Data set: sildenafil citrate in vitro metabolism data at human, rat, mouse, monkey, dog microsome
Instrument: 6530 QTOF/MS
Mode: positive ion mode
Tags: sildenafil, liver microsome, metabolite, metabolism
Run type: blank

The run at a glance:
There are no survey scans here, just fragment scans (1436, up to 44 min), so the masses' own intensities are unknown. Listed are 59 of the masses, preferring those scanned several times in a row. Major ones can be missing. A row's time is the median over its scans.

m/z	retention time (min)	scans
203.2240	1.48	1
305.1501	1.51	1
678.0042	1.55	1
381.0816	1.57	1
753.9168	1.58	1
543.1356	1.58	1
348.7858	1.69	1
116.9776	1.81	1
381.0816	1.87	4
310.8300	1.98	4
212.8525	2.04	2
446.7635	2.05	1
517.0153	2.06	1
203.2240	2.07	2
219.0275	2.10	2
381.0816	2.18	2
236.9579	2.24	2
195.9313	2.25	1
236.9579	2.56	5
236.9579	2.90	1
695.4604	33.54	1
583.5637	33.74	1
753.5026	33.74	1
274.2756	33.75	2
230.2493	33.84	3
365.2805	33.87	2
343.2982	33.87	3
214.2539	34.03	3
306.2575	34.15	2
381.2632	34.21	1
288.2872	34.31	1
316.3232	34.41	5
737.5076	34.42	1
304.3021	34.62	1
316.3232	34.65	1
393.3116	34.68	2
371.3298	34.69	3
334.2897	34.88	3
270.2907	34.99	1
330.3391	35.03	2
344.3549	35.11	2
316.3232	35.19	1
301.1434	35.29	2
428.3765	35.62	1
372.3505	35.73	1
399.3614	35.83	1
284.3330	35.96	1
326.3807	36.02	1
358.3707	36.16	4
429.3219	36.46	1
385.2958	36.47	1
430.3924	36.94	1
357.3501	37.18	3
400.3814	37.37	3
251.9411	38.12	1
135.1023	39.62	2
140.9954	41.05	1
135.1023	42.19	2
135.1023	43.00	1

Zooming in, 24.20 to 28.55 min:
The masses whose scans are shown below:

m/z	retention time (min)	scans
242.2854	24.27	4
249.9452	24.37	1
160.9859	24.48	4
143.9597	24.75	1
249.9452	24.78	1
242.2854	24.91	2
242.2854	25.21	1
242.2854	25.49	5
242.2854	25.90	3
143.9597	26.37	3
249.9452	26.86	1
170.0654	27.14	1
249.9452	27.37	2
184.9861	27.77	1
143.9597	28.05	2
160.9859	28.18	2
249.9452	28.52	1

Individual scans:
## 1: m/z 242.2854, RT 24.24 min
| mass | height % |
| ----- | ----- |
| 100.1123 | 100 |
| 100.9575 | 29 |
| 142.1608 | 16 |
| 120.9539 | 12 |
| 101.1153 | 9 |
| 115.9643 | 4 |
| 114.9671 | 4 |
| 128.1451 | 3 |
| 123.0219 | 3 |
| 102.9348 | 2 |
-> Tetrabutylammonium, CCCC[N+](CCCC)(CCCC)CCCC or a close isomer (C16H36N, [M]+). Estimated probability 0.91. Class: Organonitrogen compounds.
Fragment ions: 100.1123 = C6H14N+
Chance of each structure for C16H36N [M]+: Tetrabutylammonium, CCCC[N+](CCCC)(CCCC)CCCC (0.31); something else (0.69)

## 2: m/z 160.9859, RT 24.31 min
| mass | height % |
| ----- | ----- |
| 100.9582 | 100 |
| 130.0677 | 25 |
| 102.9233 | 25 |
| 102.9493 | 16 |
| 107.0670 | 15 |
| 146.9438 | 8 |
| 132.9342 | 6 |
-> Likely inorganic or metal-containing ion. Estimated probability 0.65.

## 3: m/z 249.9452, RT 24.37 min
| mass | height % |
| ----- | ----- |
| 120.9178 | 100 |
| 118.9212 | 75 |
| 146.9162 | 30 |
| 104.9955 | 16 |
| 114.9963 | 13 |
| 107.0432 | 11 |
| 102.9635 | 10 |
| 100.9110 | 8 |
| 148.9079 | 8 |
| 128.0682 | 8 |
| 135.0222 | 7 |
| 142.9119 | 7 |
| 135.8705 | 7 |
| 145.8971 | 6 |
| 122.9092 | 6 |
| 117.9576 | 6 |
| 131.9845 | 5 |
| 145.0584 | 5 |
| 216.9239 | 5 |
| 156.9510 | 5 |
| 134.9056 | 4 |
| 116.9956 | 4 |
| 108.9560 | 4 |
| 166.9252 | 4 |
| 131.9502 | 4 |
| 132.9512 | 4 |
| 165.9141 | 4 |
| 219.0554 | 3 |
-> Likely inorganic or metal-containing ion. Estimated probability 0.65.

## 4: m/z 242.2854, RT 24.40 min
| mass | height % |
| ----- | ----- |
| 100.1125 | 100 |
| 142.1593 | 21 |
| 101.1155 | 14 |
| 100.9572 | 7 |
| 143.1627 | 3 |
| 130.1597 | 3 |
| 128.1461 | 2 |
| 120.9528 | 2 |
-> Tetrabutylammonium, CCCC[N+](CCCC)(CCCC)CCCC or a close isomer (C16H36N, [M]+). Estimated probability 0.92. Class: Organonitrogen compounds.
Fragment ions: 100.1125 = C6H14N+; 142.1593 = C9H20N+
Chance of each structure for C16H36N [M]+: Tetrabutylammonium, CCCC[N+](CCCC)(CCCC)CCCC (0.43); something else (0.57)

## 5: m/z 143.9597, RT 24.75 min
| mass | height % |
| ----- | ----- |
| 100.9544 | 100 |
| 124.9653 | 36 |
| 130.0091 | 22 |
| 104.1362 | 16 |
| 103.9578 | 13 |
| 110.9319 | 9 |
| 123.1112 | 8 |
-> Likely inorganic or metal-containing ion. Estimated probability 0.65.

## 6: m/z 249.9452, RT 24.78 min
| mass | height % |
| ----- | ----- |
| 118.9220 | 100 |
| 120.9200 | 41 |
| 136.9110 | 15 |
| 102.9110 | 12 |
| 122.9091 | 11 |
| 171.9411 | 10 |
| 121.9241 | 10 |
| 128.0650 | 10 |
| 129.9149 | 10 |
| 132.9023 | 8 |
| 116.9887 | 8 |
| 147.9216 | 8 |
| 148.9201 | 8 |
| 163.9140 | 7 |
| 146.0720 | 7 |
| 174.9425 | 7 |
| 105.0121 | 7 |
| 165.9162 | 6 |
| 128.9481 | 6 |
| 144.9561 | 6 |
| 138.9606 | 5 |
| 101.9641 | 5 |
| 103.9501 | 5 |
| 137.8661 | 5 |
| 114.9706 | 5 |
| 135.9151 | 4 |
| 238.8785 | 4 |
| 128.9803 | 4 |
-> Likely inorganic or metal-containing ion. Estimated probability 0.65.

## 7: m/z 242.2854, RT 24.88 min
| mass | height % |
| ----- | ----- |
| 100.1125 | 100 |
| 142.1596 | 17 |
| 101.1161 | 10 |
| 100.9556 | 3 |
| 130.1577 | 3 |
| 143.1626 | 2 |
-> Tetrabutylammonium, CCCC[N+](CCCC)(CCCC)CCCC or a close isomer (C16H36N, [M]+). Estimated probability 0.92. Class: Organonitrogen compounds.
Fragment ions: 100.1125 = C6H14N+; 142.1596 = C9H20N+
Chance of each structure for C16H36N [M]+: Tetrabutylammonium, CCCC[N+](CCCC)(CCCC)CCCC (0.43); something else (0.57)

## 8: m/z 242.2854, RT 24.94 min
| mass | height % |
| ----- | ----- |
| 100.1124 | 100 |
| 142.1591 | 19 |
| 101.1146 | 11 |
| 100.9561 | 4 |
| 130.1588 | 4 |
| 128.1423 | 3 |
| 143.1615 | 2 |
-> Tetrabutylammonium, CCCC[N+](CCCC)(CCCC)CCCC or a close isomer (C16H36N, [M]+). Estimated probability 0.92. Class: Organonitrogen compounds.
Fragment ions: 100.1124 = C6H14N+; 130.1588 = C8H20N+; 142.1591 = C9H20N+
Chance of each structure for C16H36N [M]+: Tetrabutylammonium, CCCC[N+](CCCC)(CCCC)CCCC (0.43); something else (0.57)

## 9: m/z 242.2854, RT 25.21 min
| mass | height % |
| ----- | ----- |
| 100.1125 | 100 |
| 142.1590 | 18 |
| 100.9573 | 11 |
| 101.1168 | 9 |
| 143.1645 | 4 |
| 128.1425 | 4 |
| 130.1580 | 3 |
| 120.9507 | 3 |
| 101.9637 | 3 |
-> [M]+ of C16H36N; best candidate, uncertain: Tetrabutylammonium, CCCC[N+](CCCC)(CCCC)CCCC. Estimated probability 0.59. Class: Organonitrogen compounds. A better scan would help confirm this.
Fragment ions: 100.1125 = C6H14N+; 142.1590 = C9H20N+
Chance of each structure for C16H36N [M]+: Tetrabutylammonium, CCCC[N+](CCCC)(CCCC)CCCC (0.59); something else (0.41)

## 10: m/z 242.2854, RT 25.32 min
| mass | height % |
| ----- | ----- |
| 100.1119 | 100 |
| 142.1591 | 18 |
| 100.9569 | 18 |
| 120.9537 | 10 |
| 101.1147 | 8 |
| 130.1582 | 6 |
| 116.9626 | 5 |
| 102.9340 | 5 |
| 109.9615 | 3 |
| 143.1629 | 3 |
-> Tetrabutylammonium, CCCC[N+](CCCC)(CCCC)CCCC or a close isomer (C16H36N, [M]+). Estimated probability 0.91. Class: Organonitrogen compounds.
Fragment ions: 100.1119 = C6H14N+; 142.1591 = C9H20N+
Chance of each structure for C16H36N [M]+: Tetrabutylammonium, CCCC[N+](CCCC)(CCCC)CCCC (0.43); something else (0.57)

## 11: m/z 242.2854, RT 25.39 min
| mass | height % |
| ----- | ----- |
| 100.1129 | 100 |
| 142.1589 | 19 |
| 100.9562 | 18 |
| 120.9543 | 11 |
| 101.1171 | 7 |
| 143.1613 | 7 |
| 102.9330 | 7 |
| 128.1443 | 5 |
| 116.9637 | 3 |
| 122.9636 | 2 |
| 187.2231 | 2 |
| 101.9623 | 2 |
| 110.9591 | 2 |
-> Tetrabutylammonium, CCCC[N+](CCCC)(CCCC)CCCC or a close isomer (C16H36N, [M]+). Estimated probability 0.91. Class: Organonitrogen compounds.
Fragment ions: 100.1129 = C6H14N+; 128.1443 = C8H18N+; 142.1589 = C9H20N+
Chance of each structure for C16H36N [M]+: Tetrabutylammonium, CCCC[N+](CCCC)(CCCC)CCCC (0.43); something else (0.57)

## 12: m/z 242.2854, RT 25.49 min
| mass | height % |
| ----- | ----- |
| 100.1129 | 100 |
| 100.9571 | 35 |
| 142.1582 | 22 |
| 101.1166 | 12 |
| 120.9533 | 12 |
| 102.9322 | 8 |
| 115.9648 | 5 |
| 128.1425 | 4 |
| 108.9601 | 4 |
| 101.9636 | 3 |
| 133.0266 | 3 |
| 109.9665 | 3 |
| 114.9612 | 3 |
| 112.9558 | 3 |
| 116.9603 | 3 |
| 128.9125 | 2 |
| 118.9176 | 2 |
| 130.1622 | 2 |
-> Tetrabutylammonium, CCCC[N+](CCCC)(CCCC)CCCC or a close isomer (C16H36N, [M]+). Estimated probability 0.90. Class: Organonitrogen compounds.
Fragment ions: 100.1129 = C6H14N+
Chance of each structure for C16H36N [M]+: Tetrabutylammonium, CCCC[N+](CCCC)(CCCC)CCCC (0.43); something else (0.57)

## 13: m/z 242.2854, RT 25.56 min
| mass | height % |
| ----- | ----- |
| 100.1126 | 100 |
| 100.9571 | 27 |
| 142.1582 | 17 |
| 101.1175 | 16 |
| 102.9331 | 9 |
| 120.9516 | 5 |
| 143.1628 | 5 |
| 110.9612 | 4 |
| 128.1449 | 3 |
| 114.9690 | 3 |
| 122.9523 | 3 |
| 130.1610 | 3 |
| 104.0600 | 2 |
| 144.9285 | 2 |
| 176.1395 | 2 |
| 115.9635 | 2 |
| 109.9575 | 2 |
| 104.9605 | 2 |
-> Tetrabutylammonium, CCCC[N+](CCCC)(CCCC)CCCC or a close isomer (C16H36N, [M]+). Estimated probability 0.90. Class: Organonitrogen compounds.
Fragment ions: 100.1126 = C6H14N+
Chance of each structure for C16H36N [M]+: Tetrabutylammonium, CCCC[N+](CCCC)(CCCC)CCCC (0.43); something else (0.57)

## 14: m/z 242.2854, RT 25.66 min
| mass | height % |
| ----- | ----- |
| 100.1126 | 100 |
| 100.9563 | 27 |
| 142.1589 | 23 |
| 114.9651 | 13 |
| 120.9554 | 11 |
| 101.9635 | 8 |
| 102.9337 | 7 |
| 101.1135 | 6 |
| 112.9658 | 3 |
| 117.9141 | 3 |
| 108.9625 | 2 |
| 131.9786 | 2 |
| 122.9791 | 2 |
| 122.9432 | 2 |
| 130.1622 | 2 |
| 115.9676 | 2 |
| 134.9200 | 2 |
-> Tetrabutylammonium, CCCC[N+](CCCC)(CCCC)CCCC or a close isomer (C16H36N, [M]+). Estimated probability 0.90. Class: Organonitrogen compounds.
Fragment ions: 100.1126 = C6H14N+; 142.1589 = C9H20N+
Chance of each structure for C16H36N [M]+: Tetrabutylammonium, CCCC[N+](CCCC)(CCCC)CCCC (0.43); something else (0.57)

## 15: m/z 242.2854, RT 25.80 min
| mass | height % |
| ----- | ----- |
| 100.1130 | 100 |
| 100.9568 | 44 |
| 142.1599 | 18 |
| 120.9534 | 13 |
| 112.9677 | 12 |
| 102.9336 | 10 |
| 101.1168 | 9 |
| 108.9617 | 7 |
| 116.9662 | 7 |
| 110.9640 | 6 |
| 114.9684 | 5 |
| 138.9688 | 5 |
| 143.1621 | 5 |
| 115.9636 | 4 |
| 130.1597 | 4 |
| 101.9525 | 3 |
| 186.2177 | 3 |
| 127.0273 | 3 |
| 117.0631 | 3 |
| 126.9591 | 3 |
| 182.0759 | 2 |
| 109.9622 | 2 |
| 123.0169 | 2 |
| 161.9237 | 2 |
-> Tetrabutylammonium, CCCC[N+](CCCC)(CCCC)CCCC or a close isomer (C16H36N, [M]+). Estimated probability 0.90. Class: Organonitrogen compounds.
Fragment ions: 100.1130 = C6H14N+; 142.1599 = C9H20N+
Chance of each structure for C16H36N [M]+: Tetrabutylammonium, CCCC[N+](CCCC)(CCCC)CCCC (0.43); something else (0.57)

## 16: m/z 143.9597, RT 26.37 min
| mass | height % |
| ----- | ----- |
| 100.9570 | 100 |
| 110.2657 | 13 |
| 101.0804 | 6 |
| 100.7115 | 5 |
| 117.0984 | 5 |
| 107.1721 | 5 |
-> Likely inorganic or metal-containing ion. A better scan would help confirm this. Estimated probability 0.77.

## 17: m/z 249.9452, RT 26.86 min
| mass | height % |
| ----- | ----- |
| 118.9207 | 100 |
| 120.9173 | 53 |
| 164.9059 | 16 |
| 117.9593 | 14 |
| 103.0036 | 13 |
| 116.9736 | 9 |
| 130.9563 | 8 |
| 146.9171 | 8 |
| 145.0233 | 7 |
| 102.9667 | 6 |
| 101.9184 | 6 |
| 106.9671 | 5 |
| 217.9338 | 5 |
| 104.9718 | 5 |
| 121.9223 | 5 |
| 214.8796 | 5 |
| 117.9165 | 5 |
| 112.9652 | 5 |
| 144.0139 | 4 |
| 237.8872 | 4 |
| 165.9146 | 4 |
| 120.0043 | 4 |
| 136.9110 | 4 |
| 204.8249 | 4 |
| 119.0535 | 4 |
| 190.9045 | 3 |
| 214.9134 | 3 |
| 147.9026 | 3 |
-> Likely inorganic or metal-containing ion. Estimated probability 0.65.

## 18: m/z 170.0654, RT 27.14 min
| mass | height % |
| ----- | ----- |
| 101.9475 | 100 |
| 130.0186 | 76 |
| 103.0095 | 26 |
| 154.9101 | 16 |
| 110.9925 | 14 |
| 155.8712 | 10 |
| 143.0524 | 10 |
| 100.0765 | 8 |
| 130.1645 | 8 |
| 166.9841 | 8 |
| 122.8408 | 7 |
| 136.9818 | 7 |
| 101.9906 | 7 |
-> Neutral losses: C3H9N to 110.9925.

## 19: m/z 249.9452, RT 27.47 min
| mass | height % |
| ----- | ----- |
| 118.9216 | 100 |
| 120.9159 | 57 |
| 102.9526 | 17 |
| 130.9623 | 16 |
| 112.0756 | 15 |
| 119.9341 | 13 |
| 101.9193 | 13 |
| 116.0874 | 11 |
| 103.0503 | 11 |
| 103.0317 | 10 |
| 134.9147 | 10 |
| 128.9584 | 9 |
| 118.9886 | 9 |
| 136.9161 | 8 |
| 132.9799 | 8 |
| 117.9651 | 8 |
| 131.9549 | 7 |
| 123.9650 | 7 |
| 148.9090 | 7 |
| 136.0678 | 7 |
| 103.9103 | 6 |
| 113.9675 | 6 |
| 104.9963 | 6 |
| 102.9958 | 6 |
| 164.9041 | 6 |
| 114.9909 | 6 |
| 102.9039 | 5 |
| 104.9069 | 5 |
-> Likely inorganic or metal-containing ion. Estimated probability 0.65.

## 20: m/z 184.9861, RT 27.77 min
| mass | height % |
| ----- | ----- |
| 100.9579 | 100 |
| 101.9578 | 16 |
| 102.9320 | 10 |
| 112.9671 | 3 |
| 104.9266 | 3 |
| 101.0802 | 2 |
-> Likely inorganic or metal-containing ion. Estimated probability 0.80.

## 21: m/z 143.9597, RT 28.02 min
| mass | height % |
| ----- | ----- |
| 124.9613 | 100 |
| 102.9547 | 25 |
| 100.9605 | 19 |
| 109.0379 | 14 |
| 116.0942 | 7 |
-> Likely inorganic or metal-containing ion. Estimated probability 0.65.

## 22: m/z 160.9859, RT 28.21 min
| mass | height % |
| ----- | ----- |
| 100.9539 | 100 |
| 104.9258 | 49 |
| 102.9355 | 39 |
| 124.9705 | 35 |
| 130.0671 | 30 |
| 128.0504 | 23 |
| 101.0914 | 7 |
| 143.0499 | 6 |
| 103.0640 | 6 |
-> Likely inorganic or metal-containing ion. Estimated probability 0.65.

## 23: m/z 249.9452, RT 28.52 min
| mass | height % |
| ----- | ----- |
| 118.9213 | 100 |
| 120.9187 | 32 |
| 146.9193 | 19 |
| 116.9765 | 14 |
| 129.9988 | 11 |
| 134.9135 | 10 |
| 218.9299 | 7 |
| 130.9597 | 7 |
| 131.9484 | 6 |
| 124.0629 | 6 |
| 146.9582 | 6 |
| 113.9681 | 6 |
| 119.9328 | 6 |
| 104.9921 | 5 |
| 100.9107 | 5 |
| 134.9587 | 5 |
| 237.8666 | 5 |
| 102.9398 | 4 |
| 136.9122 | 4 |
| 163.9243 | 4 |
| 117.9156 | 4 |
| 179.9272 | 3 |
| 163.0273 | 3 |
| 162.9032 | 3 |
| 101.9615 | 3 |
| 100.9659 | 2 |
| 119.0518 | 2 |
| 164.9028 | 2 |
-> Likely inorganic or metal-containing ion. Estimated probability 0.65.

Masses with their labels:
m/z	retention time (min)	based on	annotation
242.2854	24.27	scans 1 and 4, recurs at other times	Tetrabutylammonium or an isomer, C16H36N [M]+, usually a lab contaminant (perhaps background, or a peak's tail)
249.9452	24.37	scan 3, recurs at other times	probably an inorganic or metal-containing ion (perhaps background, or a peak's tail)
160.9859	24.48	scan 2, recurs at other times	probably an inorganic or metal-containing ion (perhaps background, or a peak's tail)
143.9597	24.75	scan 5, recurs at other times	probably an inorganic or metal-containing ion (perhaps background, or a peak's tail)
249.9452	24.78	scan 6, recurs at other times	probably an inorganic or metal-containing ion (perhaps background, or a peak's tail)
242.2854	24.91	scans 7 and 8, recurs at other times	Tetrabutylammonium or an isomer, C16H36N [M]+, usually a lab contaminant (perhaps background, or a peak's tail)
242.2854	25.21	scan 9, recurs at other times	tentatively Tetrabutylammonium, C16H36N [M]+, usually a lab contaminant (perhaps background, or a peak's tail)
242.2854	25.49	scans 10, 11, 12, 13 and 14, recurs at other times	Tetrabutylammonium or an isomer, C16H36N [M]+, usually a lab contaminant (perhaps background, or a peak's tail)
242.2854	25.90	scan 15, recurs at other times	Tetrabutylammonium or an isomer, C16H36N [M]+, usually a lab contaminant (perhaps background, or a peak's tail)
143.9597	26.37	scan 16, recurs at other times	probably an inorganic or metal-containing ion (perhaps background, or a peak's tail)
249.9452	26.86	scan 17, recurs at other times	probably an inorganic or metal-containing ion (perhaps background, or a peak's tail)
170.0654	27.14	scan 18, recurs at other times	unknown (perhaps background, or a peak's tail)
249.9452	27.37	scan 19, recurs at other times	probably an inorganic or metal-containing ion (perhaps background, or a peak's tail)
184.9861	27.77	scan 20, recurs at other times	probably an inorganic or metal-containing ion (perhaps background, or a peak's tail)
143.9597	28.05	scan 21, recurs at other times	probably an inorganic or metal-containing ion (perhaps background, or a peak's tail)
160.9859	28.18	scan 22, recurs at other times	probably an inorganic or metal-containing ion (perhaps background, or a peak's tail)
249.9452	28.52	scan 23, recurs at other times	probably an inorganic or metal-containing ion (perhaps background, or a peak's tail)